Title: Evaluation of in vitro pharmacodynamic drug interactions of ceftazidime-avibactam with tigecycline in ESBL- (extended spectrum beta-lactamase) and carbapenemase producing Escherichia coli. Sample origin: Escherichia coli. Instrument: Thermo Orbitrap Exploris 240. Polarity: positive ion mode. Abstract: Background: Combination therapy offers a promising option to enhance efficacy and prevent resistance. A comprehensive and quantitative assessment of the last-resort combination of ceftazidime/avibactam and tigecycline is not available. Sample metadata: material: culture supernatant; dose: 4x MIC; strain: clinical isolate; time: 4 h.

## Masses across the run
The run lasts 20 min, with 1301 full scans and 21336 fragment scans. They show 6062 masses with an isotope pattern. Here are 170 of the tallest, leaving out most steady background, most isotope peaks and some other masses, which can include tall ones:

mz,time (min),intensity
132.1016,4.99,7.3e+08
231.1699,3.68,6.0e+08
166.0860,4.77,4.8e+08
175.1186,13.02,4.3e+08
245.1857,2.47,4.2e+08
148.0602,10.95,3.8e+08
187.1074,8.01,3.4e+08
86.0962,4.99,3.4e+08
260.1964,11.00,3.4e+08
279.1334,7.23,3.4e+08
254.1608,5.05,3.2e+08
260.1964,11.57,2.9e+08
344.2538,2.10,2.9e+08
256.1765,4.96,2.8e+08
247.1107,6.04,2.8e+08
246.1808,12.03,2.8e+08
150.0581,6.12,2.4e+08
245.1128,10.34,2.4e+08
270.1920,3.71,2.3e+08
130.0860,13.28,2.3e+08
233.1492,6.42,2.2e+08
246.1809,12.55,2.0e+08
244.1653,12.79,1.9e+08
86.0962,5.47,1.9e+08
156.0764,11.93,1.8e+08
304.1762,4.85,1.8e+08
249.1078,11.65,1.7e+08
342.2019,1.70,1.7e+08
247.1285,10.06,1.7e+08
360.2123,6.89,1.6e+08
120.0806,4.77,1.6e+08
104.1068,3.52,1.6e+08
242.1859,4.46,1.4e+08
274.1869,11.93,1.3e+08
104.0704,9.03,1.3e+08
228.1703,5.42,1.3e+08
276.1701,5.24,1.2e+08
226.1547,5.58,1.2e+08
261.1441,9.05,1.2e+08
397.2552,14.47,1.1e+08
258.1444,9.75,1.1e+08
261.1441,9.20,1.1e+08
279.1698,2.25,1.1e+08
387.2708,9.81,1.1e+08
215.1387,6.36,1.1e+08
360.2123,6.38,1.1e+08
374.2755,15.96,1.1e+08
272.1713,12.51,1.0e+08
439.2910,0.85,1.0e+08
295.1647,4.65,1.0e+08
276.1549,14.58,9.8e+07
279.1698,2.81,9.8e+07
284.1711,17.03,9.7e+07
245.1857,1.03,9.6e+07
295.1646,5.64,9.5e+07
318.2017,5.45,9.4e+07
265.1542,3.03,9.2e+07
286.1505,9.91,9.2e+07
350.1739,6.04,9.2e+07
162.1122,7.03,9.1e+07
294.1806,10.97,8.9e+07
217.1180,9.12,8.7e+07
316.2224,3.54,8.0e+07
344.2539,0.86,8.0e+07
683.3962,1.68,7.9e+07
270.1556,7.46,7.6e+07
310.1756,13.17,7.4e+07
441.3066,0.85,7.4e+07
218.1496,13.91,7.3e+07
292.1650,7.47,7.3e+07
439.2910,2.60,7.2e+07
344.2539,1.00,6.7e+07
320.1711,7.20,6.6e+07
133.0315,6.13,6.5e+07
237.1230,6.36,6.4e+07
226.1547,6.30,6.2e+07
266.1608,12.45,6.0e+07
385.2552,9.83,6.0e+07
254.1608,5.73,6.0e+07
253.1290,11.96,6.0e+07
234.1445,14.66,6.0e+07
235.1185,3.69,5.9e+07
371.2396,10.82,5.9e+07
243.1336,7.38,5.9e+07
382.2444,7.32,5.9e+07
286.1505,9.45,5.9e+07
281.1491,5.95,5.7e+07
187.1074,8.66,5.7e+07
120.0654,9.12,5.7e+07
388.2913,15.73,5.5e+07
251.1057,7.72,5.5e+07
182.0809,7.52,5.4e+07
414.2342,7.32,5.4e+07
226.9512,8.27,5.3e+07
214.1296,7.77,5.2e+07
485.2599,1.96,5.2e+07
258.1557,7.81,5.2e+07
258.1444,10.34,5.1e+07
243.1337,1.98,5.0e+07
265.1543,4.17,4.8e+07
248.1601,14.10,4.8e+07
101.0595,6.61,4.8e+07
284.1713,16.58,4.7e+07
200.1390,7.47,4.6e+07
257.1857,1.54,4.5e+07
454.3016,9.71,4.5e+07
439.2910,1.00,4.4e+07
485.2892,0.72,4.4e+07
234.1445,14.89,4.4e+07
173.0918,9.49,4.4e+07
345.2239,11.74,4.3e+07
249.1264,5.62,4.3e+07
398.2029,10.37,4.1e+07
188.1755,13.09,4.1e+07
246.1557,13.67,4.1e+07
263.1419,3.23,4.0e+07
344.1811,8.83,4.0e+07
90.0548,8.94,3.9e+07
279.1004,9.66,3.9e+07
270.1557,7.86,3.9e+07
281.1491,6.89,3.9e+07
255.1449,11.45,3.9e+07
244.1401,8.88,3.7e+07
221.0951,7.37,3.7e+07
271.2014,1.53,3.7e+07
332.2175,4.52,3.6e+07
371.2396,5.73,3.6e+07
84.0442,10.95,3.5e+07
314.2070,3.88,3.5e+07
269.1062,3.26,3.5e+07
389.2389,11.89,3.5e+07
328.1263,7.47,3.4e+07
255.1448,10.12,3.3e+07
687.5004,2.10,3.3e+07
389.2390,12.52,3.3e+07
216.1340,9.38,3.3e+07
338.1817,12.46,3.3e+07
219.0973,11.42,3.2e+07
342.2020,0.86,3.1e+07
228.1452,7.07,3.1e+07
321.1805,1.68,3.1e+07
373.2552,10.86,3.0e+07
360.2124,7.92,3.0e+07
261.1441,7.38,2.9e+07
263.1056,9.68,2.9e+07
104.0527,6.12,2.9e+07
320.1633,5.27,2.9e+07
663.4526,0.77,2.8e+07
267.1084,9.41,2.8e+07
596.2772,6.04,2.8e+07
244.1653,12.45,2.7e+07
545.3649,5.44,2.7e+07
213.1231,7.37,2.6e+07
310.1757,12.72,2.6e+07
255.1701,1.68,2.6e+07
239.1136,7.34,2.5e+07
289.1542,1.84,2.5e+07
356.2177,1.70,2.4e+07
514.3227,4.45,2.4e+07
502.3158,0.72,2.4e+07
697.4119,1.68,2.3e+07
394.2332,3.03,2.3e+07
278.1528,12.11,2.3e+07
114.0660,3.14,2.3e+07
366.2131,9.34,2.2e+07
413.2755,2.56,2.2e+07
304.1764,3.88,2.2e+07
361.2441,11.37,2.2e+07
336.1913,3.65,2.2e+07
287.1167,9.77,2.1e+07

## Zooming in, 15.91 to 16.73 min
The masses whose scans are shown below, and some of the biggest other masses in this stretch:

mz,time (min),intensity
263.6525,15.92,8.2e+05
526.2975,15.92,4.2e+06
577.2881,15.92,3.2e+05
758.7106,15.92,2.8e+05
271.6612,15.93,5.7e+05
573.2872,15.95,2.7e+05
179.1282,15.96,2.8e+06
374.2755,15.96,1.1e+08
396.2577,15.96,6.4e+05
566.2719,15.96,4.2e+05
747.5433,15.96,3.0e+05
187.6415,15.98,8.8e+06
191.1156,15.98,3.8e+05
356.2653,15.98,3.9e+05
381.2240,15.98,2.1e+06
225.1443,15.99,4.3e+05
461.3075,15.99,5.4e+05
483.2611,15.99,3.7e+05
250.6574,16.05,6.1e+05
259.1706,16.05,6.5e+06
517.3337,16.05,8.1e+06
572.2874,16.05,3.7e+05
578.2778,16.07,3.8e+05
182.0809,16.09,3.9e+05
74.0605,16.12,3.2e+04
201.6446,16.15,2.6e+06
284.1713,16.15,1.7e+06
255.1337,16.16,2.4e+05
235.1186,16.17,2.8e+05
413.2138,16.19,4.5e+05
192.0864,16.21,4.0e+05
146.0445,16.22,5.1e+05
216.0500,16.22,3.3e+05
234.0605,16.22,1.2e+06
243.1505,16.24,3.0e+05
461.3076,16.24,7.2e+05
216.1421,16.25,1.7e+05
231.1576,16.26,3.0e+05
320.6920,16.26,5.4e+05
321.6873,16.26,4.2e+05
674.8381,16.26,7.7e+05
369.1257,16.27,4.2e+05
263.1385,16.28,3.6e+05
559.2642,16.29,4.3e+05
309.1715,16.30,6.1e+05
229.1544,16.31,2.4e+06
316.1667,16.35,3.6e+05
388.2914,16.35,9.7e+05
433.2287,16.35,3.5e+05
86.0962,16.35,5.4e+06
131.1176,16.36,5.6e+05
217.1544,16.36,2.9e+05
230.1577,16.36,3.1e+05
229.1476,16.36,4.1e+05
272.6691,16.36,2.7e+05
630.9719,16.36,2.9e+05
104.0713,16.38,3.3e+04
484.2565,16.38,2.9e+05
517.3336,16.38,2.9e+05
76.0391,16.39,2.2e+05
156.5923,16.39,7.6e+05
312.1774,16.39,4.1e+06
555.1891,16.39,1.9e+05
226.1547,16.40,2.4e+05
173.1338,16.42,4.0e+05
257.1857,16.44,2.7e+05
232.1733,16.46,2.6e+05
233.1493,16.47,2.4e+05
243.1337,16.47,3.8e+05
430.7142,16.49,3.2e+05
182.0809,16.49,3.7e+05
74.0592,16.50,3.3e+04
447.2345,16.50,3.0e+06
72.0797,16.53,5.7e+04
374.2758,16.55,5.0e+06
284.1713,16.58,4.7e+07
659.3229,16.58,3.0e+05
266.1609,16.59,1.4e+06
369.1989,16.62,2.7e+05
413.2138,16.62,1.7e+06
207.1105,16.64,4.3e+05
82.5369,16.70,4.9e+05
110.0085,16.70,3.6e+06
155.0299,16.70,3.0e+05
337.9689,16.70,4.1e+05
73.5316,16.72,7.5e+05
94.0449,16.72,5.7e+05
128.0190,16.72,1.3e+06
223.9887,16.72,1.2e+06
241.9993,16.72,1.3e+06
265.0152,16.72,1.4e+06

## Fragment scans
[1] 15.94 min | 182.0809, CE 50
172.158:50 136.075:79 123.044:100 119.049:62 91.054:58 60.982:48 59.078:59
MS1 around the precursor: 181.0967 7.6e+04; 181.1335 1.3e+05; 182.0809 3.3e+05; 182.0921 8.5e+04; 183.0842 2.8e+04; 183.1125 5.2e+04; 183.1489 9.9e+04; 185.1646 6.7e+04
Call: Tentatively Tyrosine, NC(Cc1ccc(O)cc1)C(=O)O (C9H11NO3, [M+H]+).
Annotated peaks: 91.054 C7H7+ (C2H5NO3 lost); 119.049 C8H7O+ (CH5NO2 lost); 123.044 C7H7O2+ (C2H5NO lost); 136.075 C8H10NO+ (CH2O2 lost)
Possible structures for C9H11NO3 [M+H]+ (probability): Tyrosine, NC(Cc1ccc(O)cc1)C(=O)O, p=52%; something else, p=48%

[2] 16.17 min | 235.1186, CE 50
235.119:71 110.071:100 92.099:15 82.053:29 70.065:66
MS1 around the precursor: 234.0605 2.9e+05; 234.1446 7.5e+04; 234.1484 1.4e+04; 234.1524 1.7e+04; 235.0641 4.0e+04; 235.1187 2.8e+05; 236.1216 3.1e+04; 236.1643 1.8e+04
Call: Best structure, with high confidence: Cyclo(his-pro), O=C1C(Cc2cnc[nH]2)N=C(O)C2CCCN12 (C11H14N4O2, [M+H]+). Likely class: Carboxylic acids and derivatives.
Annotated peaks: 70.065 C4H8N+ pyrrolinium (proline/pyrrolidine immonium); 110.071 C5H8N3+ histidine immonium; 235.119 C11H15N4O2+ (precursor)
Possible structures for C11H14N4O2 [M+H]+ (probability): Cyclo(his-pro), O=C1C(Cc2cnc[nH]2)N=C(O)C2CCCN12, p=96%; something else, p=4%

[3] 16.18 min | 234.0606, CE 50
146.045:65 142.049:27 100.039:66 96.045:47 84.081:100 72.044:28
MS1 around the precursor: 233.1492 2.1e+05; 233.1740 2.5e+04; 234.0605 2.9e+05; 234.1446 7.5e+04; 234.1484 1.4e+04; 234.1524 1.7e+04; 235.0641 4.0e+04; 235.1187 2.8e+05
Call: Likely formula C8H11NO7 ([M+H]+, ion C8H12NO7+). Likely class: Carboxylic acids and derivatives.
Annotated peaks: 72.044 C3H6NO+; 84.081 C5H10N+; 96.045 C5H6NO+; 100.039 C4H6NO2+; 142.049 C6H8NO3+ (C2H4O4 lost); 146.045 C5H8NO4+ (C3H4O3 lost)

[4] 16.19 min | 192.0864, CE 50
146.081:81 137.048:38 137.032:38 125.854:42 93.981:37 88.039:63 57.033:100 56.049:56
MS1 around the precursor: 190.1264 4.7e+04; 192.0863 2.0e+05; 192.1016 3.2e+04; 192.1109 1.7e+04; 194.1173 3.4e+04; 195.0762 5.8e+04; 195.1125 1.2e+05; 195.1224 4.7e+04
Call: Likely formula C7H13NO5 ([M+H]+, ion C7H14NO5+). Likely class: Carboxylic acids and derivatives.
Annotated peaks: 56.049 C3H6N+; 57.033 C3H5O+; 88.039 C3H6NO2+; 137.048 C7H7NO2+•; 146.081 C6H12NO3+ (CH2O2 lost)
Possible structures for C7H13NO5 [M+H]+ (probability): CC(NC(C(=O)O)C(C)O)C(=O)O, p=6%; CC(CO)NC(CC(=O)O)C(=O)O, p=5%; something else, p=89%

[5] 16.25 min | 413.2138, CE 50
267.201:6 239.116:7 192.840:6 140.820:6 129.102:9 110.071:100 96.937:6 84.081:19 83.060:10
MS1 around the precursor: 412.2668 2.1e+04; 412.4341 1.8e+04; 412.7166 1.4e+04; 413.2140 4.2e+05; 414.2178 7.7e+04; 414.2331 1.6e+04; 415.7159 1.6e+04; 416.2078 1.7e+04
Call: [M+H]+ of C17H28N6O6; a weak lead is NCCCCC(NC(=O)C(N)Cc1cnc[nH]1)C(=O)NC(CCC(=O)O)C(=O)O or something close to it. Likely class: Polypeptides.
Annotated peaks: 83.060 C4H7N2+; 84.081 C5H10N+; 110.071 C5H8N3+; 129.102 C6H13N2O+

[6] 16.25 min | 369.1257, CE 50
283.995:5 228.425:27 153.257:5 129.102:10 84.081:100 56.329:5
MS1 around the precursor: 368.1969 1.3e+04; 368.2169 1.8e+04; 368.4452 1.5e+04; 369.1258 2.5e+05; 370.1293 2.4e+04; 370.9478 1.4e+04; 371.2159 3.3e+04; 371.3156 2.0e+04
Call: Likely formula C12H24N4O5S2 ([M+H]+, ion C12H25N4O5S2+). A better scan would help confirm this.
Annotated peaks: 84.081 C5H10N+; 129.102 C6H13N2O+
Possible structures for C12H24N4O5S2 [M+H]+ (probability): NCCCCC(N)C(=O)NC(CSSCC(N)C(=O)O)C(=O)O (in silico), p=17%; something else, p=83%

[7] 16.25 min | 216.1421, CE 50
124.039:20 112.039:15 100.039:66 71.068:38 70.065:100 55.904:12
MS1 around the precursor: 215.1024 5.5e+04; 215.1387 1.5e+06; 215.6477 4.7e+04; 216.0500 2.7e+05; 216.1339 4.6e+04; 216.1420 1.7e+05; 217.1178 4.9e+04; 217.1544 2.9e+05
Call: Likely formula C10H18N2O3 ([M+H]+, ion C10H19N2O3+). Likely class: Carboxylic acids and derivatives. What was isolated is the M+1 isotope of that ion. The spectrum may be mixed.

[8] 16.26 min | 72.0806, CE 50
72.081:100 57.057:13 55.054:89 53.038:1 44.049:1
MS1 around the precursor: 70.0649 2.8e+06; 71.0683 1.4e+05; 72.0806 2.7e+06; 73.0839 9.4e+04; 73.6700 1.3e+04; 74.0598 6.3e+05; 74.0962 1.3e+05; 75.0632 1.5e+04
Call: The ion is C4H10N+. May be an in-source fragment.
Annotated peaks: 55.054 C4H7+ (NH3 lost); 72.081 C4H10N+ (precursor)

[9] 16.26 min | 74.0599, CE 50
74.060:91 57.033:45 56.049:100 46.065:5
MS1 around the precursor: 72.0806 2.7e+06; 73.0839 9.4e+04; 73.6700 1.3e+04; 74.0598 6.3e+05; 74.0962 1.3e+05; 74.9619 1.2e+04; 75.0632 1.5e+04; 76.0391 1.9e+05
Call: Likely formula C3H7NO ([M+H]+, ion C3H8NO+).
Annotated peaks: 46.065 C2H8N+ (CO lost); 56.049 C3H6N+ (H2O lost); 57.033 C3H5O+ (NH3 lost); 74.060 C3H8NO+ (precursor)
Possible structures for C3H7NO [M+H]+ (probability): Aminoacetone, CC(=O)CN, p=39%; Propanamide, CCC(N)=O, p=9%; 2-aminoprop-2-en-1-ol, C=C(N)CO, p=3%; something else, p=49%

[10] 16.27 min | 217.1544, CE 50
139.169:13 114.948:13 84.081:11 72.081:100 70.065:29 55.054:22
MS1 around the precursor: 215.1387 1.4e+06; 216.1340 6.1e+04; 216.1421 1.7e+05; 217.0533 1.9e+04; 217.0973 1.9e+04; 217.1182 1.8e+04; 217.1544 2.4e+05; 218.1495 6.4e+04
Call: Likely formula C10H20N2O3 ([M+H]+, ion C10H21N2O3+).
Annotated peaks: 55.054 C4H7+; 70.065 C4H8N+; 72.081 C4H10N+; 84.081 C5H10N+
Possible structures for C10H20N2O3 [M+H]+ (probability): Valylvaline, CC(C)C(N)C(=O)NC(C(=O)O)C(C)C, p=12%; something else, p=88%

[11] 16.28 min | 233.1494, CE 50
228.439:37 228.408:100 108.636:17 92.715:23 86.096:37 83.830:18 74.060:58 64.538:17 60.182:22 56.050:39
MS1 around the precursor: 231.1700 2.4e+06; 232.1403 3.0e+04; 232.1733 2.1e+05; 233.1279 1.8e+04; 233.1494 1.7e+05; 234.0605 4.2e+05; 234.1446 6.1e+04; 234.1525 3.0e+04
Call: Likely formula C10H20N2O4 ([M+H]+, ion C10H21N2O4+). Much of the strong signal is not assigned to this ion.

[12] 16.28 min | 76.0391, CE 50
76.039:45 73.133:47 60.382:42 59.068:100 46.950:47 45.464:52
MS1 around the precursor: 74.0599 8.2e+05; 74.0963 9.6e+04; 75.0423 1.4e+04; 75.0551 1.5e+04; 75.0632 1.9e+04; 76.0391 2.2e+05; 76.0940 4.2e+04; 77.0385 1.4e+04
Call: Best ion formula, uncertain: C2H6NO2+. A better scan would help confirm this. Much of the strong signal is not assigned to this ion.

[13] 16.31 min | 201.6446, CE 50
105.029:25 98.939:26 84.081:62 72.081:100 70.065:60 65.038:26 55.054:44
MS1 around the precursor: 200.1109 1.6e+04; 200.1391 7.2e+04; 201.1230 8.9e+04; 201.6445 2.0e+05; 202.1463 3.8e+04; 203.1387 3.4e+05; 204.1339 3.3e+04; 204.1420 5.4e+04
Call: Unassigned.

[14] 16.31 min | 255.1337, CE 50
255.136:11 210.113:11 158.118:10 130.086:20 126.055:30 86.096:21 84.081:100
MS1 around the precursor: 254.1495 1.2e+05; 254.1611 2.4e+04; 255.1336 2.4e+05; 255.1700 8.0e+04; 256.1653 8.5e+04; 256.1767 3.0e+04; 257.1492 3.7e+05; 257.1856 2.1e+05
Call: Likely formula C12H18N2O4 ([M+H]+, ion C12H19N2O4+). Likely class: Carboxylic acids and derivatives.
Annotated peaks: 84.081 C5H10N+; 86.096 C5H12N+; 126.055 C6H8NO2+; 130.086 C6H12NO2+; 158.118 C8H16NO2+ (C4H3NO2 lost); 255.136 C12H19N2O4+ (precursor)
Possible structures (probability): NC(CCCC[n+]1cc(O)cc(CO)c1)C(=O)O as [M]+, p=12%; Pyridosine, Cc1cc(=O)c(O)cn1CCCCC(N)C(=O)O as [M+H]+, p=10%; Cc1c(O)c(=O)ccn1CCCCC(N)C(=O)O as [M+H]+, p=4%; something else, p=74%

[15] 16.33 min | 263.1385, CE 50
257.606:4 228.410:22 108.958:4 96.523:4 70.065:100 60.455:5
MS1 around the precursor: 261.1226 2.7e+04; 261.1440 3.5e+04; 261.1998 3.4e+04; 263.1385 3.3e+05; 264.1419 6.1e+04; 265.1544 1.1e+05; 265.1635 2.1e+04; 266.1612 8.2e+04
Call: Likely formula C14H18N2O3 ([M+H]+, ion C14H19N2O3+). A better scan would help confirm this.
Annotated peaks: 70.065 C4H8N+

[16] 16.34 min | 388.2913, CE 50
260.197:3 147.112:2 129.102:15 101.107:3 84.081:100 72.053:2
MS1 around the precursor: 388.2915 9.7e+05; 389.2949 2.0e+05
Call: Likely formula C18H37N5O4 ([M+H]+, ion C18H38N5O4+).
Annotated peaks: 84.081 C5H10N+; 129.102 C6H13N2O+
Possible structures for C18H37N5O4 [M+H]+ (probability): lysylleucyllysine, CC(C)CC(NC(=O)C(N)CCCCN)C(=O)NC(CCCCN)C(=O)O, p=13%; leucyllysyllysine, CC(C)CC(N)C(=O)NC(CCCCN)C(=O)NC(CCCCN)C(=O)O, p=4%; lysylisoleucyllysine, CCC(C)C(NC(=O)C(N)CCCCN)C(=O)NC(CCCCN)C(=O)O, p=4%; something else, p=79%

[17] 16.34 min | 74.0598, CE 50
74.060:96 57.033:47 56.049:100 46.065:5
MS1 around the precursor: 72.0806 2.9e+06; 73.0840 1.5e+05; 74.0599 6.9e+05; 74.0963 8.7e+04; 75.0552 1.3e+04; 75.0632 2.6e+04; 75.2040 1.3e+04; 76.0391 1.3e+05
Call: Likely formula C3H7NO ([M+H]+, ion C3H8NO+).
Annotated peaks: 46.065 C2H8N+ (CO lost); 56.049 C3H6N+ (H2O lost); 57.033 C3H5O+ (NH3 lost); 74.060 C3H8NO+ (precursor)
Possible structures for C3H7NO [M+H]+ (probability): Aminoacetone, CC(=O)CN, p=39%; Propanamide, CCC(N)=O, p=9%; 2-aminoprop-2-en-1-ol, C=C(N)CO, p=3%; something else, p=49%

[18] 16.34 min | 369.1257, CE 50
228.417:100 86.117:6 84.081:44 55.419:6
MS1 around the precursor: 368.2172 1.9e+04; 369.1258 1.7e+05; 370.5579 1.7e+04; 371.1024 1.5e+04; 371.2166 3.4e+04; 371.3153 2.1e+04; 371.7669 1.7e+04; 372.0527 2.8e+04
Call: Best ion formula, uncertain: C12H25N4O5S2+. A better scan would help confirm this. Much of the strong signal is not assigned to this ion.

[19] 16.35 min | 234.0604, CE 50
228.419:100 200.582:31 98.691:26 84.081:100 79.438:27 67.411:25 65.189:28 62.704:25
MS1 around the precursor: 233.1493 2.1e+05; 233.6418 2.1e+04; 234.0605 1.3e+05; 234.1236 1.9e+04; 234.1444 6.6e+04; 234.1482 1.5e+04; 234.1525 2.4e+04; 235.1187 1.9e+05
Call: Best ion formula, uncertain: C8H12NO7+. A better scan would help confirm this. Much of the strong signal is not assigned to this ion. The spectrum may be mixed.

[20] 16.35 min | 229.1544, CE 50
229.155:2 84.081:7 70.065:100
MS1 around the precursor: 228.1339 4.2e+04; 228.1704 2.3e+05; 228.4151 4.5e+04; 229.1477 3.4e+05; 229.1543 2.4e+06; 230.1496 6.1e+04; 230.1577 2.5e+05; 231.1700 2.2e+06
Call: Likely formula C11H20N2O3 ([M+H]+, ion C11H21N2O3+).
Annotated peaks: 70.065 C4H8N+; 84.081 C5H10N+; 229.155 C11H21N2O3+ (precursor)
Possible structures for C11H20N2O3 [M+H]+ (probability): Pro-ile, CCC(C)C(NC(=O)C1CCCN1)C(=O)O, p=10%; something else, p=90%

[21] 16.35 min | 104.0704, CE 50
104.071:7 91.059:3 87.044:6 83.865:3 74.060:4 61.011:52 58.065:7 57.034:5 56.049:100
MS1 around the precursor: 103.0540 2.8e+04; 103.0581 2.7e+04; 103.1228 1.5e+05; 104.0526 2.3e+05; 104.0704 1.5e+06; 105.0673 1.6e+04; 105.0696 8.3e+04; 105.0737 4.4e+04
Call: Likely formula C4H9NO2 ([M+H]+, ion C4H10NO2+).
Annotated peaks: 56.049 C3H6N+ (CH4O2 lost); 57.034 C3H5O+ (CH5NO lost); 58.065 C3H8N+ (CH2O2 lost); 74.060 C3H8NO+ (CH2O lost); 87.044 C4H7O2+ (NH3 lost); 104.071 C4H10NO2+ (precursor)
Possible structures for C4H9NO2 [M+H]+ (probability): (3-aminooxetan-3-yl)methanol, NC1(CO)COC1, p=11%; something else, p=89%

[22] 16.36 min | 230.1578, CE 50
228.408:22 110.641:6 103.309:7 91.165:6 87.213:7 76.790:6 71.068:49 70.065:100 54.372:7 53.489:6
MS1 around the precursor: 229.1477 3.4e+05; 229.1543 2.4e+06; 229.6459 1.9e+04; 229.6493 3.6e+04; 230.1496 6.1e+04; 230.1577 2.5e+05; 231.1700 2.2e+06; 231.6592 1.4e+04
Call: The ion is C11H21N2O3+. What was isolated is the M+1 isotope of that ion.

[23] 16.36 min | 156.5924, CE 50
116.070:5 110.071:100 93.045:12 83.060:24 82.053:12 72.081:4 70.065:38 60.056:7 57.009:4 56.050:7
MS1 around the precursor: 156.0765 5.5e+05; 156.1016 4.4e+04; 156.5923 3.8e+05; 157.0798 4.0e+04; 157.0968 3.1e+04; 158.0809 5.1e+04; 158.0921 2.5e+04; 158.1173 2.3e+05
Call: No annotation.

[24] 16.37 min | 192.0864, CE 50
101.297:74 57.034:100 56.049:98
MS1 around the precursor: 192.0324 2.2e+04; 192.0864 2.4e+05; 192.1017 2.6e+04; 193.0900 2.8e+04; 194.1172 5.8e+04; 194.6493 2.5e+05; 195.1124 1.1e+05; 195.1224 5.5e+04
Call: The ion is C7H14NO5+.
Annotated peaks: 56.049 C3H6N+; 57.034 C3H5O+

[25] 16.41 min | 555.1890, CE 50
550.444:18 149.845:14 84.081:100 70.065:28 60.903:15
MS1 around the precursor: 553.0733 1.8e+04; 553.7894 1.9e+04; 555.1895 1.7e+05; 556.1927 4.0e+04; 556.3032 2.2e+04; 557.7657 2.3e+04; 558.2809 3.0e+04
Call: Fragments with one fitting formula: 84.081 C5H10N+, 70.065 C4H8N+. Often a marker: 84.081 (lysine or pipecolate immonium), 70.065 (proline immonium); isomers are possible.

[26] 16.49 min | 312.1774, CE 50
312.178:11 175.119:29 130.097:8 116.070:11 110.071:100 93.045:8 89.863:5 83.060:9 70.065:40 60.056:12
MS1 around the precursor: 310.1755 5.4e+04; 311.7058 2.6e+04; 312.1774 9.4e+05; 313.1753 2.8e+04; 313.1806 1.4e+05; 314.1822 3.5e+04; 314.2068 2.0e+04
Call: Likely formula C12H21N7O3 ([M+H]+, ion C12H22N7O3+). Likely class: Carboxylic acids and derivatives.
Annotated peaks: 70.065 C4H8N+; 83.060 C4H7N2+; 93.045 C5H5N2+; 110.071 C5H8N3+; 116.070 C5H10NO2+; 130.097 C5H12N3O+; 175.119 C6H15N4O2+; 312.178 C12H22N7O3+ (precursor)
Possible structures for C12H21N7O3 [M+H]+ (probability): arginylhistidine, N=C(N)NCCCC(N)C(=O)NC(Cc1cnc[nH]1)C(=O)O, p=32%; histidylarginine, NC(N)=NCCCC(NC(=O)C(N)Cc1cnc[nH]1)C(=O)O, p=5%; something else, p=63%

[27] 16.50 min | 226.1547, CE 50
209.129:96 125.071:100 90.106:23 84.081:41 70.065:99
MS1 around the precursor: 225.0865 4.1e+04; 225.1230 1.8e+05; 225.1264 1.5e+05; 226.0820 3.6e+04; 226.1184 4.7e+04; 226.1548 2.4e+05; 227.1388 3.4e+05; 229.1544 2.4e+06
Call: The ion is C11H20N3O2+. Likely class: Carboxylic acids and derivatives.
Annotated peaks: 70.065 C4H8N+; 84.081 C5H10N+; 125.071 C6H9N2O+; 209.129 C11H17N2O2+ (NH3 lost)

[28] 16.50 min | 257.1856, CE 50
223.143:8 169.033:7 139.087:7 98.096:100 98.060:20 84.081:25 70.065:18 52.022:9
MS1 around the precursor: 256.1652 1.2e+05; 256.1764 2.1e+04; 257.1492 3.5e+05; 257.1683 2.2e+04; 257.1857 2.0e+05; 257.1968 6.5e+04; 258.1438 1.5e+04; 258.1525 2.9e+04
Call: The ion is C13H25N2O3+.
Annotated peaks: 70.065 C4H8N+; 84.081 C5H10N+; 98.060 C5H8NO+; 98.096 C6H12N+; 139.087 C7H11N2O+; 223.143 C12H19N2O2+

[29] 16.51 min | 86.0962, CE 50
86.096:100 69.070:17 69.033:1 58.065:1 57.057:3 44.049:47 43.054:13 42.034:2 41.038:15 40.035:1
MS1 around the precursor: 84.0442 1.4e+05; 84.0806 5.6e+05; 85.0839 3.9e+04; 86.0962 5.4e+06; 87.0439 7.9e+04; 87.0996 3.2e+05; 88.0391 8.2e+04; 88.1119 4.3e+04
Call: The ion is C5H12N+.
Annotated peaks: 41.038 C3H5+ (C2H7N lost); 42.034 C2H4N+ (C3H8 lost); 43.054 C3H7+ (C2H5N lost); 44.049 C2H6N+ (C3H6 lost); 69.070 C5H9+ (NH3 lost); 86.096 C5H12N+ (precursor)

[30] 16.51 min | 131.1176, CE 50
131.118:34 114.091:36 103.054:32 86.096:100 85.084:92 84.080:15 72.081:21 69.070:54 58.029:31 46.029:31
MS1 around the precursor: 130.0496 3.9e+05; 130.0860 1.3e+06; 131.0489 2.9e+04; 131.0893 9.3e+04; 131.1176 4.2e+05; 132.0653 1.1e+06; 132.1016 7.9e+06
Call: Likely formula C6H14N2O ([M+H]+, ion C6H15N2O+). Likely class: Carboxylic acids and derivatives.
Annotated peaks: 46.029 CH4NO+ (C5H11N lost); 58.029 C2H4NO+ (C4H11N lost); 69.070 C5H9+ (CH6N2O lost); 72.081 C4H10N+ (C2H5NO lost); 84.080 C5H10N+ (CH5NO lost); 86.096 C5H12N+ (CH3NO lost); 114.091 C6H12NO+ (NH3 lost); 131.118 C6H15N2O+ (precursor)
Possible structures for C6H14N2O [M+H]+ (probability): N-(5-aminopentyl)formamide, NCCCCCNC=O, p=45%; something else, p=55%

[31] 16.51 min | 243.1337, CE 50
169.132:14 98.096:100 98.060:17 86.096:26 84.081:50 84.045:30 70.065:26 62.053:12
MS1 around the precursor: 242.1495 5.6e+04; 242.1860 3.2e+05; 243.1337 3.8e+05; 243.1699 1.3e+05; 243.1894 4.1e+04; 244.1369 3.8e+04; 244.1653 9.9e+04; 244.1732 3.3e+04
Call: The ion is C11H19N2O4+.
Annotated peaks: 70.065 C4H8N+; 84.045 C4H6NO+; 84.081 C5H10N+; 86.096 C5H12N+; 98.060 C5H8NO+; 98.096 C6H12N+; 169.132 C9H17N2O+ (C2H2O3 lost)

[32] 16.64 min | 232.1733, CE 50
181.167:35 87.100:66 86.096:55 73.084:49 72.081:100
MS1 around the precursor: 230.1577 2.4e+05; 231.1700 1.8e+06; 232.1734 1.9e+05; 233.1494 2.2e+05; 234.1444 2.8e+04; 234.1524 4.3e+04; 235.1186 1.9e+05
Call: [M+H]+ of C11H22N2O3; a weak lead is ValylIsoleucine, CCC(C)C(NC(=O)C(N)C(C)C)C(=O)O or something close to it. Likely class: Carboxylic acids and derivatives. What was isolated is the M+1 isotope of that ion.

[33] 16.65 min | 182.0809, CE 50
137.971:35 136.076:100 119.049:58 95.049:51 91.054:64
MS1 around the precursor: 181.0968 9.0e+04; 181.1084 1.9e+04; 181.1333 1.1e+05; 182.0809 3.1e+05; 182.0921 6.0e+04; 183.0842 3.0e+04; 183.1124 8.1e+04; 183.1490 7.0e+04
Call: [M+H]+ of C9H11NO3; a weak lead is Tyrosine, NC(Cc1ccc(O)cc1)C(=O)O or something close to it.
Annotated peaks: 91.054 C7H7+ (C2H5NO3 lost); 95.049 C6H7O+ (C3H5NO2 lost); 119.049 C8H7O+ (CH5NO2 lost); 136.076 C8H10NO+ (CH2O2 lost)
Possible structures for C9H11NO3 [M+H]+ (probability): Tyrosine, NC(Cc1ccc(O)cc1)C(=O)O, p=43%; 3-Hydroxyphenylalanine, NC(Cc1cccc(O)c1)C(=O)O, p=6%; o-Tyrosine, NC(Cc1ccccc1O)C(=O)O, p=3%; something else, p=48%

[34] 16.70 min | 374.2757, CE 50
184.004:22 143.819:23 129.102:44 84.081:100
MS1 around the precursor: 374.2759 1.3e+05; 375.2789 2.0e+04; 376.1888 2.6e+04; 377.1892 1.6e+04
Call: Likely formula C17H35N5O4 ([M+H]+, ion C17H36N5O4+).
Annotated peaks: 84.081 C5H10N+; 129.102 C6H13N2O+
Possible structures for C17H35N5O4 [M+H]+ (probability): lysylvalyllysine, CC(C)C(NC(=O)C(N)CCCCN)C(=O)NC(CCCCN)C(=O)O, p=37%; Lys-Lys-Val, CC(C)C(NC(=O)C(CCCCN)NC(=O)C(N)CCCCN)C(=O)O, p=6%; valyllysyllysine, CC(C)C(N)C(=O)NC(CCCCN)C(=O)NC(CCCCN)C(=O)O, p=4%; something else, p=53%

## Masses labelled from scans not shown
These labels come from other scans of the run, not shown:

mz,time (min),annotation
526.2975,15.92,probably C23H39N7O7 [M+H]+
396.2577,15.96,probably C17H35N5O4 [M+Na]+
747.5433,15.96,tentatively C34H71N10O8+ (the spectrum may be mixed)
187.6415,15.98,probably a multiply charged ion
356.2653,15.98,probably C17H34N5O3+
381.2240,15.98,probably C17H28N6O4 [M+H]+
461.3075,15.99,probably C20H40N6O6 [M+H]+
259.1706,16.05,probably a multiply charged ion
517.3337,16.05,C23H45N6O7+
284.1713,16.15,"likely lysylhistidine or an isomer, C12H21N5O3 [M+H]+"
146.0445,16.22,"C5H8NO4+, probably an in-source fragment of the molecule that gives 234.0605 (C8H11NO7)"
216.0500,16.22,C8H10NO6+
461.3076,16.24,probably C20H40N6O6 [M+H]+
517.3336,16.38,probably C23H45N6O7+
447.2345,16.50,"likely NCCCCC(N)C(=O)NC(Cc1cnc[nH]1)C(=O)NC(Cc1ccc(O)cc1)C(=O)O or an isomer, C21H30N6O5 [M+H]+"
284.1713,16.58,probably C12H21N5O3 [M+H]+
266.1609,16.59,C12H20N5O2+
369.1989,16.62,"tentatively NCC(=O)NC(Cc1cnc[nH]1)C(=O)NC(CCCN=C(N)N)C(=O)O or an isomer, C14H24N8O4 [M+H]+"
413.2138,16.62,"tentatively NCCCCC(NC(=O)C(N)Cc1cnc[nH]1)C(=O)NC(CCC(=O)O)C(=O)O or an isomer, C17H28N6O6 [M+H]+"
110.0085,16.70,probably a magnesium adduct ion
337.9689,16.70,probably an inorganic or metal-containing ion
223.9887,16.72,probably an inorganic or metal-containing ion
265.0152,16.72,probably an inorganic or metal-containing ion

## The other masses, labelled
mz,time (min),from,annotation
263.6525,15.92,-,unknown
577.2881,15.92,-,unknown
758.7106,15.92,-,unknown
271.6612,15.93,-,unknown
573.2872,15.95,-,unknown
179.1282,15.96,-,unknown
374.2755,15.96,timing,probably [M+H]+ of the molecule that gives 396.2577 (C17H35N5O4)
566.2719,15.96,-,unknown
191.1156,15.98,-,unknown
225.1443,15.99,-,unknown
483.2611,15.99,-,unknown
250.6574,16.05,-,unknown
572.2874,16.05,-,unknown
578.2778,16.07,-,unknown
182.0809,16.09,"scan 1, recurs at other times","tentatively Tyrosine, C9H11NO3 [M+H]+ (perhaps background, or a peak's tail)"
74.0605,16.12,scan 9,probably C3H7NO [M+H]+
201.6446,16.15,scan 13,unknown
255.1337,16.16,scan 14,probably C12H18N2O4 [M+H]+
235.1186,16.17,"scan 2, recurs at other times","Cyclo(his-pro), C11H14N4O2 [M+H]+ (perhaps background, or a peak's tail)"
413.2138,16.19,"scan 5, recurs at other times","tentatively NCCCCC(NC(=O)C(N)Cc1cnc[nH]1)C(=O)NC(CCC(=O)O)C(=O)O or an isomer, C17H28N6O6 [M+H]+ (perhaps background, or a peak's tail)"
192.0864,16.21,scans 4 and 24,probably C7H13NO5 [M+H]+
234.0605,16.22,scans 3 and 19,probably C8H11NO7 [M+H]+
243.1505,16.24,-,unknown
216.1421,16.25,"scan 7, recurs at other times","perhaps an isotope peak of C10H19N2O3+ (perhaps background, or a peak's tail)"
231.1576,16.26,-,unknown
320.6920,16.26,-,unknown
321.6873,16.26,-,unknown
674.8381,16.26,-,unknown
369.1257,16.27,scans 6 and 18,probably C12H24N4O5S2 [M+H]+
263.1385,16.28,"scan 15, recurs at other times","probably C14H18N2O3 [M+H]+ (perhaps background, or a peak's tail)"
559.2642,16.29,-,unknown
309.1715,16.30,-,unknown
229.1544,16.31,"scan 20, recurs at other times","probably C11H20N2O3 [M+H]+ (perhaps background, or a peak's tail)"
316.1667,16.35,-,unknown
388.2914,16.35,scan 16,probably C18H37N5O4 [M+H]+
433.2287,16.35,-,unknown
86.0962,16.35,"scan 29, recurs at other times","C5H12N+ (perhaps background, or a peak's tail)"
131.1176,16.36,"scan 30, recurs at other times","probably C6H14N2O [M+H]+ (perhaps background, or a peak's tail)"
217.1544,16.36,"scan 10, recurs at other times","probably C10H20N2O3 [M+H]+ (perhaps background, or a peak's tail)"
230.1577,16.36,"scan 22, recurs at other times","perhaps an isotope peak of C11H21N2O3+ (perhaps background, or a peak's tail)"
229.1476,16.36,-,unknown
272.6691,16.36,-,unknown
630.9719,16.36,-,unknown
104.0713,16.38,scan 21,probably C4H9NO2 [M+H]+
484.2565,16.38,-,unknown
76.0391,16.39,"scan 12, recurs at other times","tentatively C2H6NO2+ (the spectrum may be mixed) (perhaps background, or a peak's tail)"
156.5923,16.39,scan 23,unknown
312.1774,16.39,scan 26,probably C12H21N7O3 [M+H]+
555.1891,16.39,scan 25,unknown
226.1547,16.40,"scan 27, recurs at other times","C11H20N3O2+ (perhaps background, or a peak's tail)"
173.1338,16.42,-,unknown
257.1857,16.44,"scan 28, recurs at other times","C13H25N2O3+ (perhaps background, or a peak's tail)"
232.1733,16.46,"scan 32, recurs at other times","perhaps an isotope peak of C11H23N2O3+ (perhaps background, or a peak's tail)"
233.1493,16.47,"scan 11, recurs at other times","probably C10H20N2O4 [M+H]+ (the spectrum may be mixed) (perhaps background, or a peak's tail)"
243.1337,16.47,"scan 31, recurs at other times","C11H19N2O4+ (perhaps background, or a peak's tail)"
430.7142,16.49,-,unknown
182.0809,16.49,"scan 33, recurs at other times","tentatively Tyrosine or an isomer, C9H11NO3 [M+H]+ (perhaps background, or a peak's tail)"
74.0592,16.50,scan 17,probably C3H7NO [M+H]+
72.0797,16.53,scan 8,C4H10N+
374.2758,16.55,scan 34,probably C17H35N5O4 [M+H]+
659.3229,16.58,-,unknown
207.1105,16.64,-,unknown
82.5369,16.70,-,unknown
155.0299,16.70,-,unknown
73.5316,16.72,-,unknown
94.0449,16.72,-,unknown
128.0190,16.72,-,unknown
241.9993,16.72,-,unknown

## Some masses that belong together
- At 15.96 min, 2 masses probably come from one molecule, C17H35N5O4: 396.2577 [M+Na]+ and 374.2755 [M+H]+.
- At 16.22 min, 2 masses probably come from one molecule, C8H11NO7: 234.0605 [M+H]+ and 146.0445 fragment.